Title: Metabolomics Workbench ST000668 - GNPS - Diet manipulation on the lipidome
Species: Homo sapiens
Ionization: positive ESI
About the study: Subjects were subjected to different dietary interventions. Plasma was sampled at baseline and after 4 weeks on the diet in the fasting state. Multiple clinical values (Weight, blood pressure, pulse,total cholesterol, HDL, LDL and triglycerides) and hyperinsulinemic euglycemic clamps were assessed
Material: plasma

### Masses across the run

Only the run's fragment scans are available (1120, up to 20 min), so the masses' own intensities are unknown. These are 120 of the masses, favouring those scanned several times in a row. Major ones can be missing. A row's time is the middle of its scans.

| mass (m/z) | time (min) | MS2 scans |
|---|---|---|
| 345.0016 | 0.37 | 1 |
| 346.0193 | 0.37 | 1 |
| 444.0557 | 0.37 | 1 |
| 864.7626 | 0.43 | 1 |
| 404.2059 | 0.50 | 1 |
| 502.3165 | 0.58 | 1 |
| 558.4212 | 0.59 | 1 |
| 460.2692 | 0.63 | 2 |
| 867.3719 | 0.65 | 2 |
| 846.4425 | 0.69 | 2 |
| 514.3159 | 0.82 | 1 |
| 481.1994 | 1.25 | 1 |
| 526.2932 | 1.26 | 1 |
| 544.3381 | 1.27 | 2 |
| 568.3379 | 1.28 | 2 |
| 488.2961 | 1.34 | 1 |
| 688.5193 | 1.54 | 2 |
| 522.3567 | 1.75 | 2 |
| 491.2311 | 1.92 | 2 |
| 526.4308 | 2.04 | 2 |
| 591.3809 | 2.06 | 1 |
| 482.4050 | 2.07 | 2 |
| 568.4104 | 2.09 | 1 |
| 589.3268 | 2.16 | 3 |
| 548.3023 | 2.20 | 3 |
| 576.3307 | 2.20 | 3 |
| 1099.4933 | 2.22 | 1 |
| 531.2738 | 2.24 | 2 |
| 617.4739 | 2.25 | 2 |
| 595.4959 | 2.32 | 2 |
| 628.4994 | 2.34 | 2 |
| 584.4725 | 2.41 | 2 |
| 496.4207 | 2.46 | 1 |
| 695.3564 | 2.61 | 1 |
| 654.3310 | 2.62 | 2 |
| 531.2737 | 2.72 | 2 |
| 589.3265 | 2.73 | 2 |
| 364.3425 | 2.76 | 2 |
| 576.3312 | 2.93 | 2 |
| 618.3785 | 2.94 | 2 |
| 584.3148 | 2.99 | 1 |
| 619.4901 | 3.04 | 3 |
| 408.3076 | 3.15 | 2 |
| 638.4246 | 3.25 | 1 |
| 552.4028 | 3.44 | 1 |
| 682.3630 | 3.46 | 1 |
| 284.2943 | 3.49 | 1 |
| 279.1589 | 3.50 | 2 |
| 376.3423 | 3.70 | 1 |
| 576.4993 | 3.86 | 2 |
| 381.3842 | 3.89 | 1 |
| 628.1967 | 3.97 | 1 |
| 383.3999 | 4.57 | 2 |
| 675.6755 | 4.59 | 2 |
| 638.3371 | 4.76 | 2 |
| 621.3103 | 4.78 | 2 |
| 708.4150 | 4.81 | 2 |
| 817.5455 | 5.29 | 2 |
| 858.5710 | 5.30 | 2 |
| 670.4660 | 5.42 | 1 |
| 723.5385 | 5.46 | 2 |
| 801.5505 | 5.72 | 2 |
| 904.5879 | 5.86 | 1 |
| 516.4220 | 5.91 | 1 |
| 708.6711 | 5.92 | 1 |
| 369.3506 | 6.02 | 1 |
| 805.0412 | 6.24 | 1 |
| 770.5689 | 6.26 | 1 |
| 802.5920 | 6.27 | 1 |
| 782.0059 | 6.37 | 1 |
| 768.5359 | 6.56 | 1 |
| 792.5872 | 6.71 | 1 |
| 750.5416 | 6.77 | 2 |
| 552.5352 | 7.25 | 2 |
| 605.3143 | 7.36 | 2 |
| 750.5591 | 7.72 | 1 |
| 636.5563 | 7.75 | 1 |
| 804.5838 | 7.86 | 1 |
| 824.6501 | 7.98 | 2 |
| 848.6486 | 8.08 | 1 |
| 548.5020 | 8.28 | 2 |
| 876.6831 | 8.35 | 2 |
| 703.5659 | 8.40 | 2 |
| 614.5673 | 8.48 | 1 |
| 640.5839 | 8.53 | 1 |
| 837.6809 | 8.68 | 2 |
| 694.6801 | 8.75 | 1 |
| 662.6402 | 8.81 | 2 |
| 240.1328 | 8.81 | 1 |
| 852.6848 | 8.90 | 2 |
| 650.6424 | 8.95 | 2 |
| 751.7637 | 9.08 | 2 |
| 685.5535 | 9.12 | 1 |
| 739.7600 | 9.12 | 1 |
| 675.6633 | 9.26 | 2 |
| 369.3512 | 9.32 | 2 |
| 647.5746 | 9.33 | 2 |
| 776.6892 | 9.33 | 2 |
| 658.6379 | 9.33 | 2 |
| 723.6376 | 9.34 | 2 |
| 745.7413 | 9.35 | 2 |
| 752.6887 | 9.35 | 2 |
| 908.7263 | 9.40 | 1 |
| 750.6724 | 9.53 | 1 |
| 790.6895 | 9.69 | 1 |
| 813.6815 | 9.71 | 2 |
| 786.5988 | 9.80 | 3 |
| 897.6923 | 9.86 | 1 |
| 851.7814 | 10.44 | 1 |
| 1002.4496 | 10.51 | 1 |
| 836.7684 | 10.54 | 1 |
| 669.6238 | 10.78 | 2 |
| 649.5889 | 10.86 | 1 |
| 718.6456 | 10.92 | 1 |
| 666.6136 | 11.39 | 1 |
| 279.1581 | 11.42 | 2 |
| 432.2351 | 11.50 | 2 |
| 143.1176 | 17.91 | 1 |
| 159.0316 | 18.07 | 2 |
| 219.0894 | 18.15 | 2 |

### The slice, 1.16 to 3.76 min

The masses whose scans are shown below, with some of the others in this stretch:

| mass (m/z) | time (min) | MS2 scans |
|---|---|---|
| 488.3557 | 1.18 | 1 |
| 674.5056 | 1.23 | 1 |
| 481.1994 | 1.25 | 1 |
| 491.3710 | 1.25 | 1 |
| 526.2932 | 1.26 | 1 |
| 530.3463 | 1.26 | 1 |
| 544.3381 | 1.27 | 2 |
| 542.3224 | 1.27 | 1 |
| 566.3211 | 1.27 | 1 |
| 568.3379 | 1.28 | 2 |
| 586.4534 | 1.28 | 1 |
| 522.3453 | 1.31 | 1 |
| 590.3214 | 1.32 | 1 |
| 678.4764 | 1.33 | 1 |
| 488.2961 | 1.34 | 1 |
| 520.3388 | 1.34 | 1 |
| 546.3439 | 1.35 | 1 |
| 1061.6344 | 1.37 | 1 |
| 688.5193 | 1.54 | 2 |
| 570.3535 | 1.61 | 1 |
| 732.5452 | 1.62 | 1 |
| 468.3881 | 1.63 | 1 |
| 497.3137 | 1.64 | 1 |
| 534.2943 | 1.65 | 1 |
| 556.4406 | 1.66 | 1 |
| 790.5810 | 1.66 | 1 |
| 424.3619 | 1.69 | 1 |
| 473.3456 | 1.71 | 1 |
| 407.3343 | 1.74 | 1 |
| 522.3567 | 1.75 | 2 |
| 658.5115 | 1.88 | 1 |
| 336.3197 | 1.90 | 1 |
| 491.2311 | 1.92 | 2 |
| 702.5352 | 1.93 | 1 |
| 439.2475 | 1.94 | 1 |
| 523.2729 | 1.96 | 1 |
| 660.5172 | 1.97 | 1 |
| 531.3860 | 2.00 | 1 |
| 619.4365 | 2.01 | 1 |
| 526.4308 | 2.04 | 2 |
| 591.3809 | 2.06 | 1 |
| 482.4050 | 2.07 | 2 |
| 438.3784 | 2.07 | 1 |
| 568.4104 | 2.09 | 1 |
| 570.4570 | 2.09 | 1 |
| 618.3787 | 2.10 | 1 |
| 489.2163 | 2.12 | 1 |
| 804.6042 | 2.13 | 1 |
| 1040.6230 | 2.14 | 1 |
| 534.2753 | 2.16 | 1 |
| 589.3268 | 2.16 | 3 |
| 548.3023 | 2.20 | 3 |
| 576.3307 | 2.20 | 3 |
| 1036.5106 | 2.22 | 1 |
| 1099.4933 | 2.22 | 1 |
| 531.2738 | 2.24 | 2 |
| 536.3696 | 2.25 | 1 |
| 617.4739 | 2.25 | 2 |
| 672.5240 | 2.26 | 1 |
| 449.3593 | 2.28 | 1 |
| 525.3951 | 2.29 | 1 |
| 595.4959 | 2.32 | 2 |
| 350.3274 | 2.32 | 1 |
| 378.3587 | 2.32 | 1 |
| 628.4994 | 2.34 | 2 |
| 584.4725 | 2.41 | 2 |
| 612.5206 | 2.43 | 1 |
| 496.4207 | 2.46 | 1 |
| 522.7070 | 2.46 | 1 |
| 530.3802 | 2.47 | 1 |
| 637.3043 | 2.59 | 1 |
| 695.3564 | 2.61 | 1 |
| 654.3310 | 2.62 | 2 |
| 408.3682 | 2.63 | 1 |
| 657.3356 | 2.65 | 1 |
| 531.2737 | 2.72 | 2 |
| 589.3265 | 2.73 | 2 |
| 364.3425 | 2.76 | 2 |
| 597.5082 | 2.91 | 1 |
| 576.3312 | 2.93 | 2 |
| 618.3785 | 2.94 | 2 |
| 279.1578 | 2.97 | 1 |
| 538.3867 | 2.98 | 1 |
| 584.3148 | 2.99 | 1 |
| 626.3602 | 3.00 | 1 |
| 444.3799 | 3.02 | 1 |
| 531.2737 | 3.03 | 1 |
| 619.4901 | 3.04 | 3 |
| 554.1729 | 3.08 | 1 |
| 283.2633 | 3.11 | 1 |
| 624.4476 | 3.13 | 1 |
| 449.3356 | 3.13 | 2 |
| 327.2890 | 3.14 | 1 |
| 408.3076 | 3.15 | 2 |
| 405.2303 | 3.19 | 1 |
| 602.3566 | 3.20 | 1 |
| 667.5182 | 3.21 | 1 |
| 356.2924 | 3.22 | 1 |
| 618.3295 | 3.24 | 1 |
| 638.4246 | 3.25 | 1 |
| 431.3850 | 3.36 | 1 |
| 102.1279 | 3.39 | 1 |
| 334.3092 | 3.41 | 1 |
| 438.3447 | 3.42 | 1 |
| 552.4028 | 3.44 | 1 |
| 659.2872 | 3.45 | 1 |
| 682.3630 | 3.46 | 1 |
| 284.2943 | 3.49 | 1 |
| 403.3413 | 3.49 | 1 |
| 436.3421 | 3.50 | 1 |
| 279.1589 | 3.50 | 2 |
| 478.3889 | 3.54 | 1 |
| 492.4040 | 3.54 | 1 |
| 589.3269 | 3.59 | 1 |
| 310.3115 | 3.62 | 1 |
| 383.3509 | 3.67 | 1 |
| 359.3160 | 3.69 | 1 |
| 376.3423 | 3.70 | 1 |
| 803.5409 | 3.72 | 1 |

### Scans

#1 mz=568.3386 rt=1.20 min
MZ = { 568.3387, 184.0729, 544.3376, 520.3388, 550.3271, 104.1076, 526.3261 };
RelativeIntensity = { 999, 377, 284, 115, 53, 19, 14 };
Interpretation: Fragments are those of a lysophosphatidylcholine. Mass fits LPC 22:6, C30H50NO7P, as [M+H]+. Double-bond position and branching are not determined.
Peaks: 104.1076 C5H14NO+; 184.0729 C5H15NO4P+; 550.3271 C30H49NO6P+ (loss of H2O); 568.3387 precursor

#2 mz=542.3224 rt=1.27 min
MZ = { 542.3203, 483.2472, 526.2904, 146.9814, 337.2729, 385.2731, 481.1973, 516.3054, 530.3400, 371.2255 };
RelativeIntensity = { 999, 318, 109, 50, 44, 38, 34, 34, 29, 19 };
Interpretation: Tentatively the lipid LPC 18:2 (C26H50NO7P, [M+Na]+).
Peaks: 146.9814 C2H5NaO4P+; 337.2729 C21H37O3+; 385.2731 C25H37O3+; 483.2472 C23H41NaO7P+ (loss of C3H9N); 526.2904 C25H46NNaO7P+ (loss of CH4); 542.3203 precursor

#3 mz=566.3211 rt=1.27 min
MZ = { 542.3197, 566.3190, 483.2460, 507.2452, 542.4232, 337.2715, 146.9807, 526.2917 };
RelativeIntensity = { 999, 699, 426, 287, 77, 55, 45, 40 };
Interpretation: Composition C28H50NNaO7P+; not identified further.

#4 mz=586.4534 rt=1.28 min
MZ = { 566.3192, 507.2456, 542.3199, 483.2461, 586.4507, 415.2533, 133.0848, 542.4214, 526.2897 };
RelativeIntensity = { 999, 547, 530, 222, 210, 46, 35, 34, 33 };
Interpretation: Ion formula probably C29H64NO10+. A better scan would help confirm this. Some main peaks are unassigned, so the spectrum may be mixed.

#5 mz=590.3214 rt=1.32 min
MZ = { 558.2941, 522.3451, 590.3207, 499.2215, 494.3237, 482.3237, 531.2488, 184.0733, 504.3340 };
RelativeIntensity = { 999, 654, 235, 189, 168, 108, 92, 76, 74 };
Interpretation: Appears at about the same time as scan 1, and together they fit one molecule, C30H50NO7P, as [M+H]+ there and [M+Na]+ here. So this ion is probably C30H50NNaO7P+.
Peaks: 531.2488 C27H41NaO7P+ (loss of C3H9N); 558.2941 C29H46NNaO6P+ (loss of CH4O); 590.3207 precursor

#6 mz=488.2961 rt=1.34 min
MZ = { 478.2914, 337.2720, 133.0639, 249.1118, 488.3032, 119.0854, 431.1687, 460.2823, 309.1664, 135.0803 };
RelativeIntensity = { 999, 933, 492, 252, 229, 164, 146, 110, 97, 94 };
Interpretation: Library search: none. Formula: undetermined. Small ions: 135.0803 C9H11O+, 119.0854 C9H11+.

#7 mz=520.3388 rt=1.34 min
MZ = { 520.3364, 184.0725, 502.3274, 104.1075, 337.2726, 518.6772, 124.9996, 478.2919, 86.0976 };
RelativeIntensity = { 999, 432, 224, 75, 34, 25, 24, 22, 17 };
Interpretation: Elutes with scan 2, and the two masses fit one molecule, C26H50NO7P, as [M+Na]+ there and [M+H]+ here. LPC 18:2, C26H50NO7P, [M+H]+; lysophosphatidylcholine by its class-specific fragments.
Peaks: 104.1075 C5H14NO+; 124.9996 C2H6O4P+; 184.0725 C5H15NO4P+; 337.2726 C21H37O3+; 478.2919 C23H45NO7P+ (loss of C3H6); 502.3274 C26H49NO6P+ (loss of H2O); 520.3364 precursor

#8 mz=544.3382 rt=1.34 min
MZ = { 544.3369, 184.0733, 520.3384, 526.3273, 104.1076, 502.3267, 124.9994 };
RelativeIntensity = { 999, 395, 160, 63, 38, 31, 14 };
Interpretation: Lipid: LPC 20:4 (C28H50NO7P, [M+H]+).
Peaks: 104.1076 C5H14NO+; 184.0733 C5H15NO4P+; 502.3267 C26H49NO6P+ (loss of C2H2O); 526.3273 C28H49NO6P+ (loss of H2O); 544.3369 precursor

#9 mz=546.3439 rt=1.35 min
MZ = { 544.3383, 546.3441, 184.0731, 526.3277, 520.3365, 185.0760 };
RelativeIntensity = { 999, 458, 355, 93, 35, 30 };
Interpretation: Ion formula probably C28H51NO7P+. What was isolated is the M+2 isotope of that ion.

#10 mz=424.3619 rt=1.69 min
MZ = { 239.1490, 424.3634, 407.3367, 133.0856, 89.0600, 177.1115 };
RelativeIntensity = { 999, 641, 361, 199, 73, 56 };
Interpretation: Likely Laureth-5, CCCCCCCCCCCCOCCOCCOCCOCCOCCO or a close isomer (C22H46O6, [M+NH4]+). Class: Organooxygen compounds.
Peaks: 239.1490 C10H23O6+; 407.3367 C22H47O6+ (loss of NH3); 424.3634 precursor

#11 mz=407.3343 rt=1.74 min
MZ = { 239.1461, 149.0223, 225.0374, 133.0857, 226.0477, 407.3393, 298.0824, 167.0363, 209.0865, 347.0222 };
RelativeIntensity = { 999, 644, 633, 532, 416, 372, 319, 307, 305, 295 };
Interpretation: Elutes with scan 10, and together they fit one molecule, C22H46O6, as [M+NH4]+ there and [M+H]+ here. The ion is then C22H47O6+.

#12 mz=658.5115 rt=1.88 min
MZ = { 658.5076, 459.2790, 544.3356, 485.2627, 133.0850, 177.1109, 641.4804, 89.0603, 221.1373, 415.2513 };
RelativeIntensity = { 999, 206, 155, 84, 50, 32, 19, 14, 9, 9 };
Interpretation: Ion formula probably C33H72NO11+. A better scan would help confirm this.
Ranked candidates for C33H68O11 [M+NH4]+: CCCCCCCCCCCC(C)OCCOCCOCCOCCOCCOCCOCCOCCOCCOCCO (15%); C13-Alcohol-10-ethoxylate, CCCCCCCCCCCCCOCCOCCOCCOCCOCCOCCOCCOCCOCCOCCO (6%); not listed (79%)
Peaks: 89.0603 C4H9O2+; 133.0850 C6H13O3+; 177.1109 C8H17O4+; 221.1373 C10H21O5+; 415.2513 C18H39O10+; 459.2790 C20H43O11+; 641.4804 C33H69O11+ (loss of NH3); 658.5076 precursor

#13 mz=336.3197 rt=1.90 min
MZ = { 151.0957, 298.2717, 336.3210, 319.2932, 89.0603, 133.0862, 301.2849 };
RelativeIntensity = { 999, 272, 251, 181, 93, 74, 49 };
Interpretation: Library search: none. Formula: undetermined. Losses from the precursor: NH3 to 319.2932. Small ions: 133.0862 C6H13O3+, 89.0603 C4H9O2+.

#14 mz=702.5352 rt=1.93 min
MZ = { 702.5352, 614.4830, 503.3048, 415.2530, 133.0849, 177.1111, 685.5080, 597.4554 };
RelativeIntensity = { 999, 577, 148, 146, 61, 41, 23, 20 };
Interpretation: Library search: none. Formula: undetermined.

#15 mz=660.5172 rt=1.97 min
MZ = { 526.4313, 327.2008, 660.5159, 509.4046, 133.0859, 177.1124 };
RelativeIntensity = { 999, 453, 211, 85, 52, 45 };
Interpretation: Ion formula probably C33H72NO11+. What was isolated is the M+2 isotope of that ion.

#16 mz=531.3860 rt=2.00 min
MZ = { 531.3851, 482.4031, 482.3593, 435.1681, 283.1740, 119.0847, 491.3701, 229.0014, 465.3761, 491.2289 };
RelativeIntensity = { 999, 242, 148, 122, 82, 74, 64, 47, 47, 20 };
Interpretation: Composition C27H56NaO8+; not identified further. This ion alone may not settle the call.

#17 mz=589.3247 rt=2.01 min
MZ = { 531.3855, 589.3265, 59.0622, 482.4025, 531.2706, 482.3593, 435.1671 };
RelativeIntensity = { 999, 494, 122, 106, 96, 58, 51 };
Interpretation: Ion formula probably C35H45N2O6+. This ion alone may not settle the call. Some main peaks are unassigned, so the spectrum may be mixed.

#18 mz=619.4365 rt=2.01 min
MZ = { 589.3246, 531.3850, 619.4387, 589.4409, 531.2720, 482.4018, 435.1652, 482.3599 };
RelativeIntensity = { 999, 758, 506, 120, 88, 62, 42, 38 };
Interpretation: Ion formula probably C31H64NaO10+. This ion alone may not settle the call.

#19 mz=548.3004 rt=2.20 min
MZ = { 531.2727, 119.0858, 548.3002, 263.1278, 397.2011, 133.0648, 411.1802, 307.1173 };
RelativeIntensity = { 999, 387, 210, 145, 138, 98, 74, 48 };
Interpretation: C33H42NO6+; most likely C33H38O6 as [M+NH4]+. No structure assigned.
Peaks: 119.0858 C9H11+; 133.0648 C9H9O+; 263.1278 C15H19O4+; 307.1173 C16H19O6+; 397.2011 C24H29O5+; 411.1802 C24H27O6+; 531.2727 C33H39O6+ (loss of NH3); 548.3002 precursor

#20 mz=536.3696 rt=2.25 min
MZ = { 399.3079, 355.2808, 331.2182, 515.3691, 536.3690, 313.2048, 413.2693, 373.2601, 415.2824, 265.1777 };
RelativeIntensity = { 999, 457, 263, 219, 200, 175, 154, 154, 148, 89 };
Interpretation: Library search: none. Candidate ion formulas, none certain: C29H50N3O6+ 0.10.

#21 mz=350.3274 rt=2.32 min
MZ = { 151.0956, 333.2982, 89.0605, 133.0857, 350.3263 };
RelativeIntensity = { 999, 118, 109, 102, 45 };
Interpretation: [M+NH4]+ of C19H40O4; a weak lead is 2-[2-(2-tridecoxyethoxy)ethoxy]ethanol, CCCCCCCCCCCCCOCCOCCOCCO or something close to it. Class: Organooxygen compounds.
Peaks: 151.0956 C6H15O4+; 333.2982 C19H41O4+ (loss of NH3); 350.3263 precursor

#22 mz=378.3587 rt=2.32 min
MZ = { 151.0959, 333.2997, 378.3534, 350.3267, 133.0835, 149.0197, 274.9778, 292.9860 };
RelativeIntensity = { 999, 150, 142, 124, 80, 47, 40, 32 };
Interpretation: C21H48NO4+; most likely C21H44O4 as [M+NH4]+. No structure assigned.
Ranked candidates for C21H44O4 [M+NH4]+: 2-[2-(2-pentadecoxyethoxy)ethoxy]ethanol, CCCCCCCCCCCCCCCOCCOCCOCCO (42%); not listed (58%)
Peaks: 151.0959 C6H15O4+; 333.2997 C19H41O4+ (loss of C2H7N); 378.3534 precursor

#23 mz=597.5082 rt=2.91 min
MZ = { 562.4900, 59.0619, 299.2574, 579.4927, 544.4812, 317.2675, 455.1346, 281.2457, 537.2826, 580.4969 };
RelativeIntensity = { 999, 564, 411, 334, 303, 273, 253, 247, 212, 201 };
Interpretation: Ion formula probably C36H69O6+. This ion alone may not settle the call.

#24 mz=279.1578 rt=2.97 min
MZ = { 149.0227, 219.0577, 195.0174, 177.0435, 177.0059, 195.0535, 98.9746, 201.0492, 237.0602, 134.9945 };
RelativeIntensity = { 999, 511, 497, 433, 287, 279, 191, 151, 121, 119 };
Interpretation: C16H23O4+; most likely C16H22O4 as [M+H]+. No structure assigned. Some main peaks are unassigned, so the spectrum may be mixed.

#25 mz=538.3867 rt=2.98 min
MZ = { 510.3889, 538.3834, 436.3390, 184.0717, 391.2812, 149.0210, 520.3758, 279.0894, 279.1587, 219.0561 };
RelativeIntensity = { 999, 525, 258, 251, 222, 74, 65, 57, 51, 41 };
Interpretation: C27H57NO7P+; most likely C27H56NO7P as [M+H]+. No structure assigned. Class: Glycerophospholipids.
Peaks: 279.1587 C16H23O4+; 510.3889 C26H57NO6P+ (loss of CO); 520.3758 C27H55NO6P+ (loss of H2O); 538.3834 precursor

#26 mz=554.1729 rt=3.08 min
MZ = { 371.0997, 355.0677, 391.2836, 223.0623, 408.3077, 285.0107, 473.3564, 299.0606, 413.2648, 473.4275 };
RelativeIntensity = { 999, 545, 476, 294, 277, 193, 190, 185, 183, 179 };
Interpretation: Reads as siloxane background ion.

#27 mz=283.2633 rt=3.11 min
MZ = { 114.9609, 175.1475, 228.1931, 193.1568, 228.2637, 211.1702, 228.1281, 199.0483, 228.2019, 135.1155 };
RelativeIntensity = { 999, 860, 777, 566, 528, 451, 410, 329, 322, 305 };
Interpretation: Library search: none. Formula: undetermined.

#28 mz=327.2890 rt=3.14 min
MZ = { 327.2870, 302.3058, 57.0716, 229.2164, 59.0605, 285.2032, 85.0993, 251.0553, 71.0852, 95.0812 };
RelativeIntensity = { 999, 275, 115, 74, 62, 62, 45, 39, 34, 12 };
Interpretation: Ion formula probably C20H39O3+. A better scan would help confirm this.

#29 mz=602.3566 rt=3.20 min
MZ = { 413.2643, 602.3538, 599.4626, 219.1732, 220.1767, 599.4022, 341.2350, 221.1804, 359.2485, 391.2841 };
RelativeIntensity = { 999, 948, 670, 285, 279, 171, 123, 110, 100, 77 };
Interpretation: Ion formula probably C34H49N3NaO5+. This ion alone may not settle the call.
Peaks: 219.1732 C15H23O+; 341.2350 C22H31NO2+•; 359.2485 C25H31N2+; 391.2841 C24H39O4+; 413.2643 C24H38NaO4+; 602.3538 precursor

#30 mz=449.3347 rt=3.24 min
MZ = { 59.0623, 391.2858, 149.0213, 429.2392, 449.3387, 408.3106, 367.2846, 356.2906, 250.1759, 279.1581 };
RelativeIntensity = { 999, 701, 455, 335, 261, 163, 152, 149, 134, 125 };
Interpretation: Ion formula probably C26H45N2O4+. This ion alone may not settle the call. Some main peaks are unassigned, so the spectrum may be mixed.

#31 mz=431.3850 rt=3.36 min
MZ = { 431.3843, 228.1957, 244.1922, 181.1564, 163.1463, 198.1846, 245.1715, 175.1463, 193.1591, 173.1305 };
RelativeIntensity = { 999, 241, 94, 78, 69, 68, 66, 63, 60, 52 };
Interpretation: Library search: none. Formula: undetermined.

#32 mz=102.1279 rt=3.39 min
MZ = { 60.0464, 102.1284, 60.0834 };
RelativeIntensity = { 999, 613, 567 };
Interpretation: Ion formula probably C6H16N+. Some main peaks are unassigned, so the spectrum may be mixed.

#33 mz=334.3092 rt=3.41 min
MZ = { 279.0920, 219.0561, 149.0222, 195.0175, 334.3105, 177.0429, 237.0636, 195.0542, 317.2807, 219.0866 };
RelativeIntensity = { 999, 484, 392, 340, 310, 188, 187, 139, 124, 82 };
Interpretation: Composition C22H40NO+; not identified further. A better scan would help confirm this. Some main peaks are unassigned, so the spectrum may be mixed.

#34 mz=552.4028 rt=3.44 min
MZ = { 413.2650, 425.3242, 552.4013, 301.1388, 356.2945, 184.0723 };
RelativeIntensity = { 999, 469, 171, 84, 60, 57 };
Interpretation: Ion formula probably C28H59NO7P+. Class: Glycerophospholipids. A better scan would help confirm this.
Peaks: 184.0723 C5H15NO4P+; 301.1388 C11H26O7P+; 413.2650 C19H42O7P+; 552.4013 precursor

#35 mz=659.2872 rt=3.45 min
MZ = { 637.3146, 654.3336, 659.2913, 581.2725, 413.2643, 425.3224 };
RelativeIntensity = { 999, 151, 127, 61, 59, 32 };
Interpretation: Ion formula probably C33H50NaO8P2+. Some main peaks are unassigned, so the spectrum may be mixed.

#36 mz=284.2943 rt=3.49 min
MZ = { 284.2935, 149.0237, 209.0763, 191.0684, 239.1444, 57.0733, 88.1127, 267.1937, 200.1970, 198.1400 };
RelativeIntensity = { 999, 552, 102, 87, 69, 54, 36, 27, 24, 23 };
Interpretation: Ion formula probably C18H38NO+.

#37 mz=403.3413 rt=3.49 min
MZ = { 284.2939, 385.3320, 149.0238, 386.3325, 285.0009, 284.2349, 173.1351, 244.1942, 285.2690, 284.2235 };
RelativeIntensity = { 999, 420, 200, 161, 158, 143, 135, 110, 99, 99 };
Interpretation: Ion formula probably C23H47O5+. A better scan would help confirm this.

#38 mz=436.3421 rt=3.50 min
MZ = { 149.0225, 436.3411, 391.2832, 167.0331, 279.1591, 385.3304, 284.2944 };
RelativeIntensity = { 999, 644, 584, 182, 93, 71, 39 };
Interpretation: C26H46NO4+; most likely C26H42O4 as [M+NH4]+. No structure assigned. Class: Benzene and substituted derivatives. A better scan would help confirm this.
Peaks: 149.0225 C8H5O3+; 167.0331 C8H7O4+; 279.1591 C16H23O4+; 391.2832 C24H39O4+ (loss of C2H7N); 436.3411 precursor

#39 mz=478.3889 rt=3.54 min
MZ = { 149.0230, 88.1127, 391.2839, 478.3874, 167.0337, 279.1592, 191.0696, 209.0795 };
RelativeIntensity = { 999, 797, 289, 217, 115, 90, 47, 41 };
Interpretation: Ion formula probably C29H52NO4+.
Peaks: 88.1127 C5H14N+; 149.0230 C8H5O3+; 167.0337 C8H7O4+; 191.0696 C11H11O3+; 209.0795 C11H13O4+; 279.1592 C16H23O4+; 391.2839 C24H39O4+ (loss of C5H13N); 478.3874 precursor

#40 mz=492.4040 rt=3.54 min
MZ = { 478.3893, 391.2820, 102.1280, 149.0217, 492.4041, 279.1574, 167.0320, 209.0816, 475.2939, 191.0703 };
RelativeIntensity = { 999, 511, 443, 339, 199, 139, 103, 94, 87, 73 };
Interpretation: Composition C30H54NO4+; not identified further.
Peaks: 102.1280 C6H16N+; 191.0703 C11H11O3+; 209.0816 C11H13O4+; 279.1574 C16H23O4+; 391.2820 C24H39O4+; 478.3893 C29H52NO4+ (loss of CH2); 492.4041 precursor

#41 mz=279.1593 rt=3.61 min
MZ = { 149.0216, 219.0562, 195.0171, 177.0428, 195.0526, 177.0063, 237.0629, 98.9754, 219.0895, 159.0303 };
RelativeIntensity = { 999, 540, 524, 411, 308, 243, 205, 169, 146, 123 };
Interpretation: Composition C16H23O4+; not identified further. Some main peaks are unassigned, so the spectrum may be mixed.

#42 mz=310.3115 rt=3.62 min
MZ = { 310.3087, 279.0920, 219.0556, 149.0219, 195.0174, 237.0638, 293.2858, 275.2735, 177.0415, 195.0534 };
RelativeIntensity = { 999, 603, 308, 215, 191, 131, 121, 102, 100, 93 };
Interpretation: Ion formula probably C20H40NO+. Some main peaks are unassigned, so the spectrum may be mixed.

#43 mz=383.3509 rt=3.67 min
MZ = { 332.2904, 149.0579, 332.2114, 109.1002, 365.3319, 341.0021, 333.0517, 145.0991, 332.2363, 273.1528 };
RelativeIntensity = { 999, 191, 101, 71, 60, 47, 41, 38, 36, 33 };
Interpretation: Ion formula probably C24H47O3+. A better scan would help confirm this.

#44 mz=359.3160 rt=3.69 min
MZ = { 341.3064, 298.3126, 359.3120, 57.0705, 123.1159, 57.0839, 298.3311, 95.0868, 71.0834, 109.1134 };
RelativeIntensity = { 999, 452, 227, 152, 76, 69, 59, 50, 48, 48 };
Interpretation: Tentatively the lipid MG 18:0 (C21H42O4, [M+H]+).
Peaks: 57.0705 C4H9+; 123.1159 C9H15+; 341.3064 C21H41O3+ (loss of H2O); 359.3120 precursor

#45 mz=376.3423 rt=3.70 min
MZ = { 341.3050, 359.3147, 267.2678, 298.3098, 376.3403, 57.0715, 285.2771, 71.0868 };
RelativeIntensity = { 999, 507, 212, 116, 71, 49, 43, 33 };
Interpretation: Appears at about the same time as scan 44, and the two masses fit one molecule, C21H42O4, as [M+H]+ there and [M+NH4]+ here. The ion is then C21H46NO4+.
Peaks: 267.2678 C18H35O+; 285.2771 C18H37O2+ (loss of C3H9NO2); 298.3098 C19H40NO+ (loss of C2H6O3); 341.3050 C21H41O3+ (loss of H2O + NH3); 359.3147 C21H43O4+ (loss of NH3); 376.3403 precursor

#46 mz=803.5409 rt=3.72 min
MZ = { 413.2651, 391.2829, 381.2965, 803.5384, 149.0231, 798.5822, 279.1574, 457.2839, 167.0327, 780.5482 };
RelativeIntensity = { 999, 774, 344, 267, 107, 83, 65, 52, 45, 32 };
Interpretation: Ion formula probably C48H76NaO8+. Class: Benzene and substituted derivatives.
Peaks: 149.0231 C8H5O3+; 167.0327 C8H7O4+; 381.2965 C21H42NaO4+; 413.2651 C24H38NaO4+; 803.5384 precursor

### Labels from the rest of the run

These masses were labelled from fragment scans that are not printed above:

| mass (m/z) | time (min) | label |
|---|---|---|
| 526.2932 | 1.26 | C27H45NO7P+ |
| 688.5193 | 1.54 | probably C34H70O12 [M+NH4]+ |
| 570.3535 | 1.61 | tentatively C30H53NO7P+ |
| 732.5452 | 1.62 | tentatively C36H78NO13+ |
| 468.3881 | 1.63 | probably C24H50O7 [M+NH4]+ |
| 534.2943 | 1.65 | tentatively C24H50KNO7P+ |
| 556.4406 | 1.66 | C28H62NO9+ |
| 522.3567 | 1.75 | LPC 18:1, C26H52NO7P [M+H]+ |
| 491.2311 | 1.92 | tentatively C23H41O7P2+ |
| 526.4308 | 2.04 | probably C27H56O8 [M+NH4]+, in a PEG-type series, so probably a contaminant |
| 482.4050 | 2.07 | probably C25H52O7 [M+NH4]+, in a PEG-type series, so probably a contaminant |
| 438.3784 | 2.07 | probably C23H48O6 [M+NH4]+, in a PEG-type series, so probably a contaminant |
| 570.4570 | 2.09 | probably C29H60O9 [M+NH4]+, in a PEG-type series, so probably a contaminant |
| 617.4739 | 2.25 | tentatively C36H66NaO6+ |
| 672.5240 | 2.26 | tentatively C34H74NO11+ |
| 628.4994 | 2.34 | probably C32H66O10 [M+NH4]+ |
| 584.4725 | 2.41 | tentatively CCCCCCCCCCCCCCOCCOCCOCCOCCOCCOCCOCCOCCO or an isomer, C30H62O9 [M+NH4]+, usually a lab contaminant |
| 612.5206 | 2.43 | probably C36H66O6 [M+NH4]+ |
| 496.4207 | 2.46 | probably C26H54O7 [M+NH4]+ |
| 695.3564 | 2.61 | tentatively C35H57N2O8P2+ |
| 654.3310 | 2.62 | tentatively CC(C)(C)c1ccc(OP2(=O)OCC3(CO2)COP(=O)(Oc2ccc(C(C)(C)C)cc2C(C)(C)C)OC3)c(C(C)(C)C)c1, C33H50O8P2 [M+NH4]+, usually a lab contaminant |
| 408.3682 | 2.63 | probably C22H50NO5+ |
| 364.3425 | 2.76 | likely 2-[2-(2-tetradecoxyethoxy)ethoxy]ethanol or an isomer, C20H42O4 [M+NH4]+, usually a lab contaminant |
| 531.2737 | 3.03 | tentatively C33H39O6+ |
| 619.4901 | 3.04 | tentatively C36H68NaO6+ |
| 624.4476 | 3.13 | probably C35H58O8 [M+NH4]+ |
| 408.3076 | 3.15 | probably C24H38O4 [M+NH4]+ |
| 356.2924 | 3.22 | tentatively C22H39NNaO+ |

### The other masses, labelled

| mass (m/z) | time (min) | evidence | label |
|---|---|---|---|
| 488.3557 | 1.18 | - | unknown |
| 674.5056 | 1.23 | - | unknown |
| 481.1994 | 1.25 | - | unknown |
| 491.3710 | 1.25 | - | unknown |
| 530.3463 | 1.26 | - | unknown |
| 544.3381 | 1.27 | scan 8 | LPC 20:4, C28H50NO7P [M+H]+ |
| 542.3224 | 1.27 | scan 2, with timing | probably [M+Na]+ of the molecule that gives 520.3388 (LPC 18:2) |
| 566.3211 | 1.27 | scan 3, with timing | probably [M+Na]+ of the molecule that gives 544.3381 (LPC 20:4) |
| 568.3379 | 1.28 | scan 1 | LPC 22:6, C30H50NO7P [M+H]+ |
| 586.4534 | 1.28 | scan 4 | tentatively C29H64NO10+ (the spectrum may be mixed) |
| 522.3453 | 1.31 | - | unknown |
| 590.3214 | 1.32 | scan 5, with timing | probably [M+Na]+ of the molecule that gives 568.3379 (LPC 22:6) |
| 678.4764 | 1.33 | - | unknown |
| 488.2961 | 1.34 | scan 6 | unknown |
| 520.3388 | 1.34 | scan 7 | LPC 18:2, C26H50NO7P [M+H]+ |
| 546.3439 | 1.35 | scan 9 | perhaps an isotope peak of C28H51NO7P+ |
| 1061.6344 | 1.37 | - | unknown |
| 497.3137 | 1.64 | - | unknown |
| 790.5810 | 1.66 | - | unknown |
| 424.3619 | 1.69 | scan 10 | likely Laureth-5 or an isomer, C22H46O6 [M+NH4]+, usually a lab contaminant |
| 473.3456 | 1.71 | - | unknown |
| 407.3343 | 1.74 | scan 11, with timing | probably [M+H]+ of the molecule that gives 424.3619 (likely Laureth-5 or an isomer), usually a lab contaminant |
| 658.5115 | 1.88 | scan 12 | tentatively C33H72NO11+ |
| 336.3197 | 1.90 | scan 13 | unknown |
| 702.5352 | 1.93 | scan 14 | unknown |
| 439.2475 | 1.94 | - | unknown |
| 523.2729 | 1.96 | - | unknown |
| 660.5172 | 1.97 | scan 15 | perhaps an isotope peak of C33H72NO11+ |
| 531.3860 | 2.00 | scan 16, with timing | probably [M+Na]+ of the molecule that gives 526.4308 (C27H56O8), in a PEG-type series, so probably a contaminant |
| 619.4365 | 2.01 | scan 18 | tentatively C31H64NaO10+ |
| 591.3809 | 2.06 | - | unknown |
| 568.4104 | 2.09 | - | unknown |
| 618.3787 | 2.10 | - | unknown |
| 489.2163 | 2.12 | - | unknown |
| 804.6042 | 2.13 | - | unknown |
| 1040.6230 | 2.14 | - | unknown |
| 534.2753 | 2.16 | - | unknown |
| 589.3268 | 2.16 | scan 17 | tentatively C35H45N2O6+ (the spectrum may be mixed) |
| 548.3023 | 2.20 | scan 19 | probably C33H38O6 [M+NH4]+ |
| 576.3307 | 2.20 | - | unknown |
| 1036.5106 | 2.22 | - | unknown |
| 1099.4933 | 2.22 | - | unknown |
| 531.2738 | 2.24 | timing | probably [M+H]+ of the molecule that gives 548.3023 (C33H38O6) |
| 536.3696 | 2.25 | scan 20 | unknown |
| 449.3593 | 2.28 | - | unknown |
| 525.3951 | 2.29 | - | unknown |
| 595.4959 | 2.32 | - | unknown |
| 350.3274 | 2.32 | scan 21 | tentatively 2-[2-(2-tridecoxyethoxy)ethoxy]ethanol or an isomer, C19H40O4 [M+NH4]+, usually a lab contaminant |
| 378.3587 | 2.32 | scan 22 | probably C21H44O4 [M+NH4]+ |
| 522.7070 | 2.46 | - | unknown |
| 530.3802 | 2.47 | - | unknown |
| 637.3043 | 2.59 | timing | probably [M+H]+ of the molecule that gives 654.3310 (C33H50O8P2), usually a lab contaminant |
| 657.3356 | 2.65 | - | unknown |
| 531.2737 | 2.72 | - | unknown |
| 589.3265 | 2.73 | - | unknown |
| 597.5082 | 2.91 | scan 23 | tentatively C36H69O6+ |
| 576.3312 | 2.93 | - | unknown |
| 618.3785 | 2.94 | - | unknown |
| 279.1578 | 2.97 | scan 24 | probably C16H22O4 [M+H]+ (the spectrum may be mixed) |
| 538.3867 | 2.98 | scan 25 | probably C27H56NO7P [M+H]+ |
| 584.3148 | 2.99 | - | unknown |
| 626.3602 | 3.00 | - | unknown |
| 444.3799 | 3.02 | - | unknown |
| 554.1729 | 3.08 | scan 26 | probably a siloxane background ion |
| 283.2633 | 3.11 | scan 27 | unknown |
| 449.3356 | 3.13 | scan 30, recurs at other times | tentatively C26H45N2O4+ (the spectrum may be mixed) (perhaps background, or a peak's tail) |
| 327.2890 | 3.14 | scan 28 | tentatively C20H39O3+ |
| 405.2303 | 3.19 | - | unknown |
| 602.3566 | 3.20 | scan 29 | tentatively C34H49N3NaO5+ |
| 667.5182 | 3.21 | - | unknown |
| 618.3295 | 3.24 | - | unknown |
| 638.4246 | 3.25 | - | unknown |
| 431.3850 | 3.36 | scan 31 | unknown |
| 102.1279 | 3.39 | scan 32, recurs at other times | tentatively C6H16N+ (the spectrum may be mixed) (perhaps background, or a peak's tail) |
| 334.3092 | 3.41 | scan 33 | probably C22H40NO+ (the spectrum may be mixed) |
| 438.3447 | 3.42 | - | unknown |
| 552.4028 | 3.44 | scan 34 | tentatively C28H59NO7P+ |
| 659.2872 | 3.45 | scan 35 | tentatively C33H50NaO8P2+ (the spectrum may be mixed) |
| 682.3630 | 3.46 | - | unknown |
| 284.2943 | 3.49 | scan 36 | tentatively C18H38NO+ |
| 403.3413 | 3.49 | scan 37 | tentatively C23H47O5+ |
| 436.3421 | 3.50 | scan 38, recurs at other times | probably C26H42O4 [M+NH4]+ (perhaps background, or a peak's tail) |
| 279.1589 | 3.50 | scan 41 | probably C16H23O4+ (the spectrum may be mixed) |
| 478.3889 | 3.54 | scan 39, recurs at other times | tentatively C29H52NO4+ (perhaps background, or a peak's tail) |
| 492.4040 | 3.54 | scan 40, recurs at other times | C30H54NO4+ (perhaps background, or a peak's tail) |
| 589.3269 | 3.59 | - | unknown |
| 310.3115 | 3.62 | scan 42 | tentatively C20H40NO+ (the spectrum may be mixed) |
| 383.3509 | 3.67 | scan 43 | tentatively C24H47O3+ |
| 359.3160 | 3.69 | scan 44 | tentatively MG 18:0, C21H42O4 [M+H]+ |
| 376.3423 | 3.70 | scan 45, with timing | probably [M+NH4]+ of the molecule that gives 359.3160 (tentatively MG 18:0) |
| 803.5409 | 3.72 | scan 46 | tentatively C48H76NaO8+ |

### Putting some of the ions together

- At 1.27 min, 2 masses probably come from one molecule, LPC 20:4 (C28H50NO7P): 544.3381 [M+H]+ and 566.3211 [M+Na]+.
- At 1.28 min, 2 masses probably come from one molecule, LPC 22:6 (C30H50NO7P): 568.3379 [M+H]+ and 590.3214 [M+Na]+.
- At 1.34 min, 2 masses probably come from one molecule, LPC 18:2 (C26H50NO7P): 520.3388 [M+H]+ and 542.3224 [M+Na]+.
- At 1.69 min, 2 masses probably come from one molecule, likely Laureth-5 or an isomer (C22H46O6), usually a lab contaminant: 424.3619 [M+NH4]+ and 407.3343 [M+H]+.
- At 2.04 min, 2 masses probably come from one molecule, C27H56O8, in a PEG-type series, so probably a contaminant: 526.4308 [M+NH4]+ and 531.3860 [M+Na]+.
- At 2.20 min, 2 masses probably come from one molecule, C33H38O6: 548.3023 [M+NH4]+ and 531.2738 [M+H]+.
- At 2.62 min, 2 masses probably come from one molecule, tentatively CC(C)(C)c1ccc(OP2(=O)OCC3(CO2)COP(=O)(Oc2ccc(C(C)(C)C)cc2C(C)(C)C)OC3)c(C(C)(C)C)c1 (C33H50O8P2), usually a lab contaminant: 654.3310 [M+NH4]+ and 637.3043 [M+H]+.
- At 3.69 min, 2 masses probably come from one molecule, tentatively MG 18:0 (C21H42O4): 359.3160 [M+H]+ and 376.3423 [M+NH4]+.